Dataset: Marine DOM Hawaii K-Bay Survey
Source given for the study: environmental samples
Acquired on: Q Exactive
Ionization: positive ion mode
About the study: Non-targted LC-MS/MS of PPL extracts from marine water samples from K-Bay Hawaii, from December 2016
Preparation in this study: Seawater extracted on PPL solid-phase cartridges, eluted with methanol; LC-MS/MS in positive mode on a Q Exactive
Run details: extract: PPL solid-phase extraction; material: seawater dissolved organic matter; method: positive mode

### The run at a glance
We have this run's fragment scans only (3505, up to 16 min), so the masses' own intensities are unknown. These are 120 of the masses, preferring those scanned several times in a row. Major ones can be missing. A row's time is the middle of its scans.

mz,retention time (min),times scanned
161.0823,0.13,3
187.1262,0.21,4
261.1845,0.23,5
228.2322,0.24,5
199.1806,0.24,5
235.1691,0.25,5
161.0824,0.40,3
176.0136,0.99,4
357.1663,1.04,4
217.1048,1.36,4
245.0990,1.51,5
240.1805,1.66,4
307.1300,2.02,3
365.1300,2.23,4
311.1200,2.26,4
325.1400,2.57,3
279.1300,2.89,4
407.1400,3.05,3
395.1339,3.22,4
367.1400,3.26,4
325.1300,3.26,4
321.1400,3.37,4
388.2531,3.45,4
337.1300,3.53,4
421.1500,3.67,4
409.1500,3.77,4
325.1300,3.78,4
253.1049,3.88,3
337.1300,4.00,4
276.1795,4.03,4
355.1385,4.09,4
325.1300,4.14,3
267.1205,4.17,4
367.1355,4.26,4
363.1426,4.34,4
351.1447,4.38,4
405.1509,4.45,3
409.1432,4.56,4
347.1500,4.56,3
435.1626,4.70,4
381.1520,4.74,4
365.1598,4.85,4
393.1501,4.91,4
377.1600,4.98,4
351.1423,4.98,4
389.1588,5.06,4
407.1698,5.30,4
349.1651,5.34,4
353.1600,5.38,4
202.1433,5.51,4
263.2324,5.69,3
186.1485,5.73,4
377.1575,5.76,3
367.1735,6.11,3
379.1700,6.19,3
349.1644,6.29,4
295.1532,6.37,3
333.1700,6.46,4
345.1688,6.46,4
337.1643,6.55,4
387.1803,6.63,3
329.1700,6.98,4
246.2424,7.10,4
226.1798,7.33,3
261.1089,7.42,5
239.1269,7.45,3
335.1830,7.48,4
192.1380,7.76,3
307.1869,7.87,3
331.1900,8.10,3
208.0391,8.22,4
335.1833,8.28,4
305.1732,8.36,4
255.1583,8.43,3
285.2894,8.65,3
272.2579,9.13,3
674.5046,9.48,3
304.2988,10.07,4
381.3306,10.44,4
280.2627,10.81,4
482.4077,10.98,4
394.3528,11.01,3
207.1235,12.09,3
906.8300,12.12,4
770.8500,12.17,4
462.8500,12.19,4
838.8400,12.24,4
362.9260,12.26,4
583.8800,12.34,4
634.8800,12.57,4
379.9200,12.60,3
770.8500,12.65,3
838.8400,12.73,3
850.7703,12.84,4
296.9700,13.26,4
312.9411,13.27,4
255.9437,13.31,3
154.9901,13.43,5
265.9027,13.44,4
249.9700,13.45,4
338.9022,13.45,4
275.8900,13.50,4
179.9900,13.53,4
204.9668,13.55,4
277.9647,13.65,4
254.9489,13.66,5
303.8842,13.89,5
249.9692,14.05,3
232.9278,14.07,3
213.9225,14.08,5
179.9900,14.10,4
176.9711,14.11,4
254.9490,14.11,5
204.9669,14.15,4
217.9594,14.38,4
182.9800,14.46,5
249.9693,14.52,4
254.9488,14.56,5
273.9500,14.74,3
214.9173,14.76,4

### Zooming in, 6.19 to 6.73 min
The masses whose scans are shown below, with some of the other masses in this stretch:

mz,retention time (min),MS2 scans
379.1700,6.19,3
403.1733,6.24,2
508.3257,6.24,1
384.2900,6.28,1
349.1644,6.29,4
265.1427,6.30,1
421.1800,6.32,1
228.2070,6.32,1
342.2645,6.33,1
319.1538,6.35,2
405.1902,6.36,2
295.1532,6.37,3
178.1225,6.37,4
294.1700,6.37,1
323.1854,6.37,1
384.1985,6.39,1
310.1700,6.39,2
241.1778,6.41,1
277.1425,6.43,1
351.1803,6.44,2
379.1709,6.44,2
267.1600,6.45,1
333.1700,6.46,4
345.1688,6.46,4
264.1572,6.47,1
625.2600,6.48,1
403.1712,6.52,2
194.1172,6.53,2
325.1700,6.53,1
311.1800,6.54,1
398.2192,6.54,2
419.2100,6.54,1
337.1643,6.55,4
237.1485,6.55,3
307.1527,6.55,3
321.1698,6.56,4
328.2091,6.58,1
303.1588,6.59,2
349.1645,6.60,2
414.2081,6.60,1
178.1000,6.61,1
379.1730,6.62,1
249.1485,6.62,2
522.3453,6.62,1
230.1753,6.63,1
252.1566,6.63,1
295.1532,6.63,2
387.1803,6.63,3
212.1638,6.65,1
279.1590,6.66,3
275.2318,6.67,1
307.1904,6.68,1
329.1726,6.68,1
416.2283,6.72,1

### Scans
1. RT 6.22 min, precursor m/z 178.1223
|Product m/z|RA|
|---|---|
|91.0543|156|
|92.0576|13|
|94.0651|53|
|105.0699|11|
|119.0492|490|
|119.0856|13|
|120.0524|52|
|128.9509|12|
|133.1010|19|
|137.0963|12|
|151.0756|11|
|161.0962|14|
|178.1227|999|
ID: Composition C11H16NO+; not identified further.
Chance of each structure for C11H16NO [M]+: 15% trimethyl(phenacyl)azanium, C[N+](C)(C)CC(=O)c1ccccc1; 5% [(E)-2-(4-hydroxyphenyl)ethenyl]-trimethylazanium, C[N+](C)(C)C=Cc1ccc(O)cc1; 3% trimethyl-(4-methylbenzoyl)azanium, Cc1ccc(C(=O)[N+](C)(C)C)cc1; 77% something else
Peak formulas, by exact mass: 178.1227 C11H16NO+ precursor; 119.0492 C8H7O+ loss of C3H9N; 94.0651 C6H8N+ loss of C5H8O; 91.0543 C7H7+ loss of C4H9NO

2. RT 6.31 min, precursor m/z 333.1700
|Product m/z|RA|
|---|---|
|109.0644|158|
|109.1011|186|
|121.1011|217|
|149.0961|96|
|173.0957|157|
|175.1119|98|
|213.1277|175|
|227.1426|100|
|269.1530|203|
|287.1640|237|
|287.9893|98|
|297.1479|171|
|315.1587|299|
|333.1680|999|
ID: Composition C19H25O5+; not identified further.
Peak formulas, by exact mass: 333.1680 C19H25O5+ precursor; 315.1587 C19H23O4+ loss of H2O; 297.1479 C19H21O3+ loss of 2 H2O; 287.1640 C18H23O3+ loss of CH2O2; 269.1530 C18H21O2+ loss of CH2O2 + H2O; 227.1426 C16H19O+; 213.1277 C15H17O+; 175.1119 C12H15O+; 173.0957 C12H13O+; 149.0961 C10H13O+; 121.1011 C9H13+; 109.1011 C8H13+; 109.0644 C7H9O+

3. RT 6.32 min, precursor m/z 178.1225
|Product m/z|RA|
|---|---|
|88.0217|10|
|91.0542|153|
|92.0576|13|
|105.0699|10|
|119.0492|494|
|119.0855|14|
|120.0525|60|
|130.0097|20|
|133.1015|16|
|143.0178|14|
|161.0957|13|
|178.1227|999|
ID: Composition C11H16NO+; not identified further.
Peak formulas, by exact mass: 178.1227 C11H16NO+ precursor; 119.0492 C8H7O+ loss of C3H9N; 91.0542 C7H7+ loss of C4H9NO

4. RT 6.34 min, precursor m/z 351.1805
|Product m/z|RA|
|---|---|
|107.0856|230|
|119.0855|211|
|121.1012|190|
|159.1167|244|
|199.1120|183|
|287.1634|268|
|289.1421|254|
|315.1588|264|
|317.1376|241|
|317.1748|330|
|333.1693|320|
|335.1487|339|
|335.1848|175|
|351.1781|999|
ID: C19H27O6+; most likely C19H26O6 as [M+H]+. No structure assigned.
Peak formulas, by exact mass: 351.1781 C19H27O6+ precursor; 335.1487 C18H23O6+ loss of CH4; 333.1693 C19H25O5+ loss of H2O; 317.1376 C18H21O5+; 315.1588 C19H23O4+ loss of 2 H2O; 289.1421 C17H21O4+ loss of C2H6O2; 287.1634 C18H23O3+ loss of CH2O2 + H2O; 199.1120 C14H15O+; 159.1167 C12H15+; 121.1012 C9H13+; 119.0855 C9H11+; 107.0856 C8H11+

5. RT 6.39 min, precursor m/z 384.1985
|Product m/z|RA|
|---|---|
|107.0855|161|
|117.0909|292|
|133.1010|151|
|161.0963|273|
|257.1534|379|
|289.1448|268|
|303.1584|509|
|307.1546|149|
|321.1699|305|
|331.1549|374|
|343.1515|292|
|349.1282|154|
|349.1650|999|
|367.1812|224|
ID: C19H30NO7+; most likely C19H26O7 as [M+NH4]+. No structure assigned.
Peak formulas, by exact mass: 349.1650 C19H25O6+ loss of H2O + NH3; 331.1549 C19H23O5+ loss of 2 H2O + NH3; 321.1699 C18H25O5+ loss of CH5NO2; 307.1546 C17H23O5+ loss of C2H7NO2; 303.1584 C18H23O4+; 289.1448 C17H21O4+; 257.1534 C17H21O2+; 161.0963 C11H13O+; 133.1010 C10H13+; 117.0909 C6H13O2+; 107.0855 C8H11+

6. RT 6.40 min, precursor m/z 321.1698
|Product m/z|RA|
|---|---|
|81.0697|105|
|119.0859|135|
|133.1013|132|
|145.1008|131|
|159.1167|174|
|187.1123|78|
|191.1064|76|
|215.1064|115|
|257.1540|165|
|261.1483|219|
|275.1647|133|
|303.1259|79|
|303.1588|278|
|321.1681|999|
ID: Composition C18H25O5+; not identified further.
Peak formulas, by exact mass: 321.1681 C18H25O5+ precursor; 303.1588 C18H23O4+ loss of H2O; 275.1647 C17H23O3+ loss of CH2O2; 261.1483 C16H21O3+ loss of C2H4O2; 257.1540 C17H21O2+ loss of CH2O2 + H2O; 215.1064 C14H15O2+; 191.1064 C12H15O2+; 187.1123 C13H15O+; 159.1167 C12H15+; 145.1008 C11H13+; 133.1013 C10H13+; 119.0859 C9H11+; 81.0697 C6H9+

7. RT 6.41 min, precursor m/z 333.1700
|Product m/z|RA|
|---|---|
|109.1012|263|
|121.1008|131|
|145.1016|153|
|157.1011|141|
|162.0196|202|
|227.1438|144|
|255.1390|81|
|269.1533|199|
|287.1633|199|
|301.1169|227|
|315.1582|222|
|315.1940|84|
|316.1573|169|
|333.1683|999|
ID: Comes out with scan 4, and the two masses fit one molecule, C19H26O6, as [M+H]+ there and [M+H-H2O]+ here. The ion is then C19H25O5+.
Peak formulas, by exact mass: 333.1683 C19H25O5+ precursor; 315.1582 C19H23O4+ loss of H2O; 287.1633 C18H23O3+ loss of CH2O2; 269.1533 C18H21O2+ loss of CH2O2 + H2O; 255.1390 C17H19O2+ loss of C2H6O3; 227.1438 C16H19O+; 157.1011 C12H13+; 145.1016 C11H13+; 121.1008 C9H13+; 109.1012 C8H13+

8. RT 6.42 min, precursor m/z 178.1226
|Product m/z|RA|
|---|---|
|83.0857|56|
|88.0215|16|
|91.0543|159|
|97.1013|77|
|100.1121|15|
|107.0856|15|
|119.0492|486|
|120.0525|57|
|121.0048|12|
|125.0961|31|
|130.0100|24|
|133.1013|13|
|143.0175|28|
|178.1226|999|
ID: Composition C11H16NO+; not identified further.
Peak formulas, by exact mass: 178.1226 C11H16NO+ precursor; 125.0961 C8H13O+ loss of C3H3N; 119.0492 C8H7O+ loss of C3H9N; 97.1013 C7H13+ loss of C4H3NO; 91.0543 C7H7+ loss of C4H9NO; 83.0857 C6H11+ loss of C5H5NO

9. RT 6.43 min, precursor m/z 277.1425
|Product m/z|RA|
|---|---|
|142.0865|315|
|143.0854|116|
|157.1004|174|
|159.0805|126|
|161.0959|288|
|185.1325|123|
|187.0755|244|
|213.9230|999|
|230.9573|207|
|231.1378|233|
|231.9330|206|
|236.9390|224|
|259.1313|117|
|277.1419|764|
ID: Tentative composition C16H21O4+.

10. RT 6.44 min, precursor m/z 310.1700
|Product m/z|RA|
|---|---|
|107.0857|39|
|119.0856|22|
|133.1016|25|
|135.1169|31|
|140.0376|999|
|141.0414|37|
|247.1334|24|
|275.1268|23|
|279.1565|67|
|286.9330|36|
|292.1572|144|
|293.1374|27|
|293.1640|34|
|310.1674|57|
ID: Formula candidates: C13H28NO5S+ 0.39.

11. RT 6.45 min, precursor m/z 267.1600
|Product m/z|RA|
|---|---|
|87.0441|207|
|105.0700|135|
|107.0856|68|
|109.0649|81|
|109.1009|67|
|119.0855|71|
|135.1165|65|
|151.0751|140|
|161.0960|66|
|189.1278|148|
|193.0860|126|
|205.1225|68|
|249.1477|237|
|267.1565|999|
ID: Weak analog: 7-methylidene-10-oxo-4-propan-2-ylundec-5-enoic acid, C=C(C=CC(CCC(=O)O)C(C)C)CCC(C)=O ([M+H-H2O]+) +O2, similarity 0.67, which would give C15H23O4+. Formula candidates: C15H23O4+ 0.90. Under C15H23O4+: fragments: 249.1477 C15H21O3+, 205.1225 C13H17O2+, 193.0860 C11H13O3+, 189.1278 C13H17O+, 161.0960 C11H13O+, 151.0751 C9H11O2+, 135.1165 C10H15+, 119.0855 C9H11+, 109.1009 C8H13+, 109.0649 C7H9O+, 107.0856 C8H11+, 105.0700 C8H9+, 87.0441 C4H7O2+.

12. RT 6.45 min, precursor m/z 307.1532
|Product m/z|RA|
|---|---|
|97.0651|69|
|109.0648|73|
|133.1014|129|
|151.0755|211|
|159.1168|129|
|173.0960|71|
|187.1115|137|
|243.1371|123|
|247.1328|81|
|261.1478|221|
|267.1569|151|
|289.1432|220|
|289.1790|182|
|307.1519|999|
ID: Composition C17H23O5+; not identified further.
Peak formulas, by exact mass: 307.1519 C17H23O5+ precursor; 289.1432 C17H21O4+ loss of H2O; 261.1478 C16H21O3+ loss of CH2O2; 247.1328 C15H19O3+ loss of C2H4O2; 243.1371 C16H19O2+ loss of CH2O2 + H2O; 187.1115 C13H15O+; 173.0960 C12H13O+; 159.1168 C12H15+; 151.0755 C9H11O2+; 133.1014 C10H13+; 109.0648 C7H9O+; 97.0651 C6H9O+

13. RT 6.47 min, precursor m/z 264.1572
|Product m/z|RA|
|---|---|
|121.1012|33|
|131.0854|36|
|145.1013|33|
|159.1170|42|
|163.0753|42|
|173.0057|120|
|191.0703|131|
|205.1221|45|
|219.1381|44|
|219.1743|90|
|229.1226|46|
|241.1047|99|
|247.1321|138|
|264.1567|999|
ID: Losses from the precursor: NH3 to 247.1321. Fragments with one fitting formula: 121.1012 C9H13+.

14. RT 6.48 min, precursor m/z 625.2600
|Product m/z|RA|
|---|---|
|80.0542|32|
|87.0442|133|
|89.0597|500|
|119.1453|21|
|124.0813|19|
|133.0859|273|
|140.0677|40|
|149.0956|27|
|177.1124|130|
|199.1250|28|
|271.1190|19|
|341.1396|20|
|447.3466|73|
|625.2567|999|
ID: Fragments with one fitting formula: 89.0597 C4H9O2+, 87.0442 C4H7O2+. Often a marker: 89.0597 (polyethylene glycol unit); isomers are possible.

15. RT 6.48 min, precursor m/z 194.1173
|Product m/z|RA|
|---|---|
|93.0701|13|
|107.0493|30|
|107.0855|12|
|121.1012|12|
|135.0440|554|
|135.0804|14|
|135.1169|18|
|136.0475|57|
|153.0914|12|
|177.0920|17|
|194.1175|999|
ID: Composition C11H16NO2+; not identified further.
Peak formulas, by exact mass: 194.1175 C11H16NO2+ precursor; 135.0440 C8H7O2+ loss of C3H9N; 107.0493 C7H7O+ loss of C4H9NO

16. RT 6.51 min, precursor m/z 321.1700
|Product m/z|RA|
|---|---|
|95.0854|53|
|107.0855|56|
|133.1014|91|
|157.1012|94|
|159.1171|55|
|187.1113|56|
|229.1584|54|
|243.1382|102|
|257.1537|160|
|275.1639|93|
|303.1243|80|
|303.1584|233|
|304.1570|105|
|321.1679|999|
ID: C18H25O5+; most likely C18H24O5 as [M+H]+. No structure assigned.
Peak formulas, by exact mass: 321.1679 C18H25O5+ precursor; 303.1584 C18H23O4+ loss of H2O; 275.1639 C17H23O3+ loss of CH2O2; 257.1537 C17H21O2+ loss of CH2O2 + H2O; 243.1382 C16H19O2+ loss of C2H6O3; 229.1584 C16H21O+ loss of C2H4O4; 187.1113 C13H15O+; 159.1171 C12H15+; 157.1012 C12H13+; 133.1014 C10H13+; 107.0855 C8H11+; 95.0854 C7H11+

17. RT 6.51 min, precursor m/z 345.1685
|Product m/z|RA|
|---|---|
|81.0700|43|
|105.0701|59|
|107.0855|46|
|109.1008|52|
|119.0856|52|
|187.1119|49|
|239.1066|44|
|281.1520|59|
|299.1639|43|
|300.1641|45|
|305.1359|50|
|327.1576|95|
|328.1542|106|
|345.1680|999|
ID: Tentative composition C20H25O5+.
Peak formulas, by exact mass: 345.1680 C20H25O5+ precursor; 327.1576 C20H23O4+ loss of H2O; 299.1639 C19H23O3+ loss of CH2O2; 281.1520 C19H21O2+ loss of CH2O2 + H2O; 239.1066 C16H15O2+; 187.1119 C13H15O+; 119.0856 C9H11+; 109.1008 C8H13+; 107.0855 C8H11+; 105.0701 C8H9+; 81.0700 C6H9+

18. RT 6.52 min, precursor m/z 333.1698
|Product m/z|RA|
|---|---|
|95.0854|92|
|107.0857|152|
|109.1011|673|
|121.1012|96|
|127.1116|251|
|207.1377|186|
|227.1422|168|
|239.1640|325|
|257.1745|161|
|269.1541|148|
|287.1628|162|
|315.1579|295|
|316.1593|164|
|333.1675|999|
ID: Comes out with scan 4, and the two masses fit one molecule, C19H26O6, as [M+H]+ there and [M+H-H2O]+ here. The ion is then C19H25O5+.
Peak formulas, by exact mass: 333.1675 C19H25O5+ precursor; 315.1579 C19H23O4+ loss of H2O; 287.1628 C18H23O3+ loss of CH2O2; 269.1541 C18H21O2+ loss of CH2O2 + H2O; 227.1422 C16H19O+; 207.1377 C13H19O2+; 127.1116 C8H15O+; 121.1012 C9H13+; 109.1011 C8H13+; 107.0857 C8H11+; 95.0854 C7H11+

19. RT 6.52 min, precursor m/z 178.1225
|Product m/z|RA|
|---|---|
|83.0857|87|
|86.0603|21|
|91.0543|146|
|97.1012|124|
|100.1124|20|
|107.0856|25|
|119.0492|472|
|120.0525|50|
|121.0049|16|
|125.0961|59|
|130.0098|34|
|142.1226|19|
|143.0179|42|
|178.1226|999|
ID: Composition C11H16NO+; not identified further.
Peak formulas, by exact mass: 178.1226 C11H16NO+ precursor; 125.0961 C8H13O+ loss of C3H3N; 119.0492 C8H7O+ loss of C3H9N; 107.0856 C8H11+ loss of C3H5NO; 97.1012 C7H13+ loss of C4H3NO; 91.0543 C7H7+ loss of C4H9NO; 86.0603 C4H8NO+ loss of C7H8; 83.0857 C6H11+ loss of C5H5NO

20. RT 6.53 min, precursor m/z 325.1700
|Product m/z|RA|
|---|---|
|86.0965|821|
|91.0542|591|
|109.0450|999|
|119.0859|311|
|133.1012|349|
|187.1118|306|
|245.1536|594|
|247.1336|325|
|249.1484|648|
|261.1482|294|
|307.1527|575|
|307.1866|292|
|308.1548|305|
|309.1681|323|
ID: Fragments with one fitting formula: 133.1012 C10H13+, 119.0859 C9H11+, 91.0542 C7H7+, 86.0965 C5H12N+. Often a marker: 91.0542 (benzyl or tropylium), 86.0965 (leucine or isoleucine immonium); isomers are possible.

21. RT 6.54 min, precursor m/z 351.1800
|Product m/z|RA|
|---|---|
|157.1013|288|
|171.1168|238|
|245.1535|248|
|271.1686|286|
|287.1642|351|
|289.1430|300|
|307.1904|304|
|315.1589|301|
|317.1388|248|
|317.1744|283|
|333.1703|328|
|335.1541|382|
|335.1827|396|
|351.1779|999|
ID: C19H27O6+; most likely C19H26O6 as [M+H]+. No structure assigned.
Peak formulas, by exact mass: 351.1779 C19H27O6+ precursor; 333.1703 C19H25O5+ loss of H2O; 317.1388 C18H21O5+; 315.1589 C19H23O4+ loss of 2 H2O; 307.1904 C18H27O4+ loss of CO2; 289.1430 C17H21O4+ loss of C2H6O2; 287.1642 C18H23O3+ loss of CH2O2 + H2O; 271.1686 C18H23O2+ loss of CH4O4; 245.1535 C16H21O2+; 171.1168 C13H15+; 157.1013 C12H13+

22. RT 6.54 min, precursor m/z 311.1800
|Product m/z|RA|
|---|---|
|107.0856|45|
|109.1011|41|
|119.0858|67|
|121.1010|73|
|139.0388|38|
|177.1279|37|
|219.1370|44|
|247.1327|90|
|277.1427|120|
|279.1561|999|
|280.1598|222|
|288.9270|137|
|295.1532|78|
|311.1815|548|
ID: Formula candidates: C12H27N2O7+ 0.13. Fragments with one fitting formula: 121.1010 C9H13+, 119.0858 C9H11+.

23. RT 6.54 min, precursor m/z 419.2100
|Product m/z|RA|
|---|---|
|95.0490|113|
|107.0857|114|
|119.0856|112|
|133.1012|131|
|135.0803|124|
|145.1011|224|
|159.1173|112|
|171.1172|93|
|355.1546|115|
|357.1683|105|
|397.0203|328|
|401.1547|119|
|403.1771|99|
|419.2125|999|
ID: Fragments with one fitting formula: 171.1172 C13H15+, 159.1173 C12H15+, 145.1011 C11H13+, 133.1012 C10H13+, 119.0856 C9H11+, 107.0857 C8H11+.

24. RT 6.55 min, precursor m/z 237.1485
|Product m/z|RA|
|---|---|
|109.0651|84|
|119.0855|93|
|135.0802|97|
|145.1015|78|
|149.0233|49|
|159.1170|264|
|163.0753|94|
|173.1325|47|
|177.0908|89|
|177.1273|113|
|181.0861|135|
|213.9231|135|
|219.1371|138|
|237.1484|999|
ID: C14H21O3+; most likely C14H20O3 as [M+H]+. No structure assigned.
Peak formulas, by exact mass: 237.1484 C14H21O3+ precursor; 219.1371 C14H19O2+ loss of H2O; 181.0861 C10H13O3+ loss of C4H8; 177.1273 C12H17O+ loss of C2H4O2; 177.0908 C11H13O2+ loss of C3H8O; 173.1325 C13H17+ loss of CH2O2 + H2O; 163.0753 C10H11O2+ loss of C4H10O; 159.1170 C12H15+ loss of C2H6O3; 145.1015 C11H13+ loss of C3H8O3; 135.0802 C9H11O+; 119.0855 C9H11+; 109.0651 C7H9O+

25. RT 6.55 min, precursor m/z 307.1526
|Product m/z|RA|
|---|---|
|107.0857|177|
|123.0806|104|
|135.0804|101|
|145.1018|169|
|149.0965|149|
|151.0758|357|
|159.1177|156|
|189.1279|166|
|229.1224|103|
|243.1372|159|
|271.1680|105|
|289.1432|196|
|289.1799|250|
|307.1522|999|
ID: Tentative composition C15H24NaO5+.
Peak formulas, by exact mass: 307.1522 C15H24NaO5+ precursor; 289.1432 C15H22NaO4+ loss of H2O; 243.1372 C14H20NaO2+ loss of CH2O2 + H2O; 229.1224 C15H17O2+; 189.1279 C13H17O+; 159.1177 C12H15+; 151.0758 C9H11O2+; 149.0965 C10H13O+; 145.1018 C11H13+; 135.0804 C9H11O+; 123.0806 C8H11O+; 107.0857 C8H11+

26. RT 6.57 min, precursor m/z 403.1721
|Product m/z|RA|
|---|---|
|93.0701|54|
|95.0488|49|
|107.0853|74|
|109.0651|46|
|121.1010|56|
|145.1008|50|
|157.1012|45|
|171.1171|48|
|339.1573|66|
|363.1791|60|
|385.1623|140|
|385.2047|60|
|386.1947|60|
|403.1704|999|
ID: Tentative composition C20H28NaO7+.
Peak formulas, by exact mass: 403.1704 C20H28NaO7+ precursor; 385.1623 C20H26NaO6+ loss of H2O; 339.1573 C19H24NaO4+ loss of CH2O2 + H2O; 171.1171 C13H15+; 157.1012 C12H13+; 145.1008 C11H13+; 121.1010 C9H13+; 109.0651 C7H9O+; 107.0853 C8H11+; 95.0488 C6H7O+; 93.0701 C7H9+

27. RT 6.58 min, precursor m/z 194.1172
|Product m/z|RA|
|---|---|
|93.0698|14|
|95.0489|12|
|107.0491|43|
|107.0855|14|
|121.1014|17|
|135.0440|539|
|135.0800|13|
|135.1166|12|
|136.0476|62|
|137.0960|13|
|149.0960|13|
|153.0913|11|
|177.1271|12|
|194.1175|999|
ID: Composition C11H16NO2+; not identified further.
Peak formulas, by exact mass: 194.1175 C11H16NO2+ precursor; 135.0440 C8H7O2+ loss of C3H9N; 107.0491 C7H7O+ loss of C4H9NO

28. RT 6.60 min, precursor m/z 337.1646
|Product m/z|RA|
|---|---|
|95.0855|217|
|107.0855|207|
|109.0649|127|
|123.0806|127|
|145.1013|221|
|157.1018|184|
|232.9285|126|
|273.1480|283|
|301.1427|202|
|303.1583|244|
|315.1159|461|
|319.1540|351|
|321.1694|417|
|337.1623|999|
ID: C18H25O6+; most likely C18H24O6 as [M+H]+. No structure assigned.
Peak formulas, by exact mass: 337.1623 C18H25O6+ precursor; 319.1540 C18H23O5+ loss of H2O; 301.1427 C18H21O4+ loss of 2 H2O; 273.1480 C17H21O3+ loss of CH2O2 + H2O; 157.1018 C12H13+; 145.1013 C11H13+; 123.0806 C8H11O+; 109.0649 C7H9O+; 107.0855 C8H11+; 95.0855 C7H11+

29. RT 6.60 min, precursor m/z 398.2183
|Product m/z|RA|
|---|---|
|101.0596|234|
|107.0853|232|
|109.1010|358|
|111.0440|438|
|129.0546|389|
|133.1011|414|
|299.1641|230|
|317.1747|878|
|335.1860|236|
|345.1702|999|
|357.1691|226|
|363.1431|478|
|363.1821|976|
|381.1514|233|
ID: Tentative composition C20H32NO7+.
Peak formulas, by exact mass: 363.1821 C20H27O6+ loss of H2O + NH3; 345.1702 C20H25O5+ loss of 2 H2O + NH3; 335.1860 C19H27O5+ loss of CH5NO2; 317.1747 C19H25O4+; 299.1641 C19H23O3+; 133.1011 C10H13+; 129.0546 C6H9O3+; 111.0440 C6H7O2+; 109.1010 C8H13+; 107.0853 C8H11+; 101.0596 C5H9O2+

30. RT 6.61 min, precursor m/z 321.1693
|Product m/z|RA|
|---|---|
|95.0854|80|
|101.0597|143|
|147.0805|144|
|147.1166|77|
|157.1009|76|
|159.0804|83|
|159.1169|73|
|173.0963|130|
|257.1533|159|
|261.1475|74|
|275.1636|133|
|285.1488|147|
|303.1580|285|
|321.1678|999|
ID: Composition C18H25O5+; not identified further.
Peak formulas, by exact mass: 321.1678 C18H25O5+ precursor; 303.1580 C18H23O4+ loss of H2O; 285.1488 C18H21O3+ loss of 2 H2O; 275.1636 C17H23O3+ loss of CH2O2; 261.1475 C16H21O3+ loss of C2H4O2; 257.1533 C17H21O2+ loss of CH2O2 + H2O; 173.0963 C12H13O+; 159.1169 C12H15+; 159.0804 C11H11O+; 157.1009 C12H13+; 147.1166 C11H15+; 147.0805 C10H11O+; 101.0597 C5H9O2+; 95.0854 C7H11+

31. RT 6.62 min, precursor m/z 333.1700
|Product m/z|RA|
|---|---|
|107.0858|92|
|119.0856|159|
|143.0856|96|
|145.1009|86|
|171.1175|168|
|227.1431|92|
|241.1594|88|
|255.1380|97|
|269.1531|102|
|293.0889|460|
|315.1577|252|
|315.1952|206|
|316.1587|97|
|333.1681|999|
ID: This mass peaks at the same time as that of scan 4, and the two masses fit one molecule, C19H26O6, as [M+H]+ there and [M+H-H2O]+ here. So this ion is probably C19H25O5+.
Peak formulas, by exact mass: 333.1681 C19H25O5+ precursor; 315.1577 C19H23O4+ loss of H2O; 269.1531 C18H21O2+ loss of CH2O2 + H2O; 255.1380 C17H19O2+ loss of C2H6O3; 241.1594 C17H21O+ loss of C2H4O4; 227.1431 C16H19O+; 171.1175 C13H15+; 145.1009 C11H13+; 143.0856 C11H11+; 119.0856 C9H11+; 107.0858 C8H11+

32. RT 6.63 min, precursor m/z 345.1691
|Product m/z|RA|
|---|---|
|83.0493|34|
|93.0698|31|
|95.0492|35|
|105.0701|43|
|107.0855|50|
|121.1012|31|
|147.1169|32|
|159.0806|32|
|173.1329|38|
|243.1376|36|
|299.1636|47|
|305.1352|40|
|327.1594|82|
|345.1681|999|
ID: The ion is best explained as C20H25O5+.
Peak formulas, by exact mass: 345.1681 C20H25O5+ precursor; 327.1594 C20H23O4+ loss of H2O; 299.1636 C19H23O3+ loss of CH2O2; 243.1376 C16H19O2+; 173.1329 C13H17+; 159.0806 C11H11O+; 147.1169 C11H15+; 121.1012 C9H13+; 107.0855 C8H11+; 105.0701 C8H9+; 95.0492 C6H7O+; 93.0698 C7H9+; 83.0493 C5H7O+

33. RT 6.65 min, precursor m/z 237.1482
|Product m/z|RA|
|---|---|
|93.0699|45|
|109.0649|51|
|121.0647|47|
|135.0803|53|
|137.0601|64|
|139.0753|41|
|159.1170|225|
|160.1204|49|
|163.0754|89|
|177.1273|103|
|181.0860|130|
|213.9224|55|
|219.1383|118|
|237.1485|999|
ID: Composition C14H21O3+; not identified further.
Peak formulas, by exact mass: 237.1485 C14H21O3+ precursor; 219.1383 C14H19O2+ loss of H2O; 181.0860 C10H13O3+ loss of C4H8; 177.1273 C12H17O+ loss of C2H4O2; 163.0754 C10H11O2+ loss of C4H10O; 159.1170 C12H15+ loss of C2H6O3; 139.0753 C8H11O2+ loss of C6H10O; 137.0601 C8H9O2+; 135.0803 C9H11O+; 121.0647 C8H9O+; 109.0649 C7H9O+; 93.0699 C7H9+

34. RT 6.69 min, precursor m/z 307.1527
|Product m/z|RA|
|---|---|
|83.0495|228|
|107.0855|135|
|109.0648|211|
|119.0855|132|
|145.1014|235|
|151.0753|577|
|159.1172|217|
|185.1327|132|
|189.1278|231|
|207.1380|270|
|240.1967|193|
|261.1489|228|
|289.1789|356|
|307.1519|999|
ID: C17H23O5+; most likely C17H22O5 as [M+H]+. No structure assigned.
Chance of each structure for C17H22O5 [M+H]+: 9% Tenulin, CC1CC2OC(=O)C3(C)C2C(OC3(C)O)C2(C)C(=O)C=CC12; 4% Arnicolide A, CC(=O)OC1C2C(CC(C)C3C=CC(=O)C31C)OC(=O)C2C; 87% something else
Peak formulas, by exact mass: 307.1519 C17H23O5+ precursor; 261.1489 C16H21O3+ loss of CH2O2; 207.1380 C13H19O2+; 189.1278 C13H17O+; 185.1327 C14H17+; 159.1172 C12H15+; 151.0753 C9H11O2+; 145.1014 C11H13+; 119.0855 C9H11+; 109.0648 C7H9O+; 107.0855 C8H11+; 83.0495 C5H7O+

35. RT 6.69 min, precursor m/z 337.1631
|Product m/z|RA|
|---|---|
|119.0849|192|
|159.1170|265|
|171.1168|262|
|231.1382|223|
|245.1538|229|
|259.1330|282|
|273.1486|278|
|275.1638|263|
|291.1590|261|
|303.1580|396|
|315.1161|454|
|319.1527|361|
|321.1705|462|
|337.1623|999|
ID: C18H25O6+; most likely C18H24O6 as [M+H]+. No structure assigned.
Peak formulas, by exact mass: 337.1623 C18H25O6+ precursor; 319.1527 C18H23O5+ loss of H2O; 291.1590 C17H23O4+ loss of CH2O2; 275.1638 C17H23O3+ loss of CH2O3; 273.1486 C17H21O3+ loss of CH2O2 + H2O; 259.1330 C16H19O3+ loss of C2H6O3; 245.1538 C16H21O2+ loss of C2H4O4; 231.1382 C15H19O2+; 171.1168 C13H15+; 159.1170 C12H15+; 119.0849 C9H11+

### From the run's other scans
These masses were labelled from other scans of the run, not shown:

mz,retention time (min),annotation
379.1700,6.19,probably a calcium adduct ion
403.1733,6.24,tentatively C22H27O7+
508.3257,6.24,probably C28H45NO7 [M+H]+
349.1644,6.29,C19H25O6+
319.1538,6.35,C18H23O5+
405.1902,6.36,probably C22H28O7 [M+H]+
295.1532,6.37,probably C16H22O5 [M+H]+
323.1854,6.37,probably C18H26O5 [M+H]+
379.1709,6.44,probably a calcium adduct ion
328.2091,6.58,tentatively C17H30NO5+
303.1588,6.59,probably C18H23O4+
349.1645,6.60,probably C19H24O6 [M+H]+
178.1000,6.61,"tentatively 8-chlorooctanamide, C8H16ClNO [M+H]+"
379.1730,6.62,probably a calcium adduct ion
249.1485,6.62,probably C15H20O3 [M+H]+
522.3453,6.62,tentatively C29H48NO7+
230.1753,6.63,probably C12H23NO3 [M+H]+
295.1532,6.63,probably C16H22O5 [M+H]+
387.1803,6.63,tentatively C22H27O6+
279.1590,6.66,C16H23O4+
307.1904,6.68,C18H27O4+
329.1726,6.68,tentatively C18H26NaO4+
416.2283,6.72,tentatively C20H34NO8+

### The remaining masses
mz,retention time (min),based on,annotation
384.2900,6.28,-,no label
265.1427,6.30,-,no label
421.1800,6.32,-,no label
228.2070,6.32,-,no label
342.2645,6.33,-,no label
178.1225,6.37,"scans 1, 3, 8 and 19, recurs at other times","C11H16NO+ (perhaps background, or a peak's tail)"
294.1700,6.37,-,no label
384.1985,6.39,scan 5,probably C19H26O7 [M+NH4]+
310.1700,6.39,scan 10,no label
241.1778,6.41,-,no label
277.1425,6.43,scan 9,tentatively C16H21O4+
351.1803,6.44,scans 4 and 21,probably C19H26O6 [M+H]+
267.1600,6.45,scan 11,no label
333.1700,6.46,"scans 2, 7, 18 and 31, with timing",probably [M+H-H2O]+ of the molecule that gives 351.1803 (C19H26O6)
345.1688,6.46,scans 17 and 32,tentatively C20H25O5+
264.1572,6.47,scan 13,no label
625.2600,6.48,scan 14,no label
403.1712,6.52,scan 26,tentatively C20H28NaO7+
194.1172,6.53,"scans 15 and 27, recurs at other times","C11H16NO2+ (perhaps background, or a peak's tail)"
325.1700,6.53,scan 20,no label
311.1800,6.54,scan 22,no label
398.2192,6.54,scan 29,tentatively C20H32NO7+
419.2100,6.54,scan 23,no label
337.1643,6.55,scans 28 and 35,probably C18H24O6 [M+H]+
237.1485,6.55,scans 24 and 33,probably C14H20O3 [M+H]+
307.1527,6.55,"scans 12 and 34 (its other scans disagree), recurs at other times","probably C17H22O5 [M+H]+ (perhaps background, or a peak's tail)"
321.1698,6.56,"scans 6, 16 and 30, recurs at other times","probably C18H24O5 [M+H]+ (perhaps background, or a peak's tail)"
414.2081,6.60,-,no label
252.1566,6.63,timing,probably [M+Na]+ of the molecule that gives 230.1753 (C12H23NO3)
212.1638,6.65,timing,probably [M+H-H2O]+ of the molecule that gives 230.1753 (C12H23NO3)
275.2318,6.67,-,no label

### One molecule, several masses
- At 6.44 min, 2 masses probably come from one molecule, C19H26O6: 351.1803 [M+H]+ and 333.1700 [M+H-H2O]+.
- At 6.63 min, 3 masses probably come from one molecule, C12H23NO3: 230.1753 [M+H]+, 252.1566 [M+Na]+ and 212.1638 [M+H-H2O]+.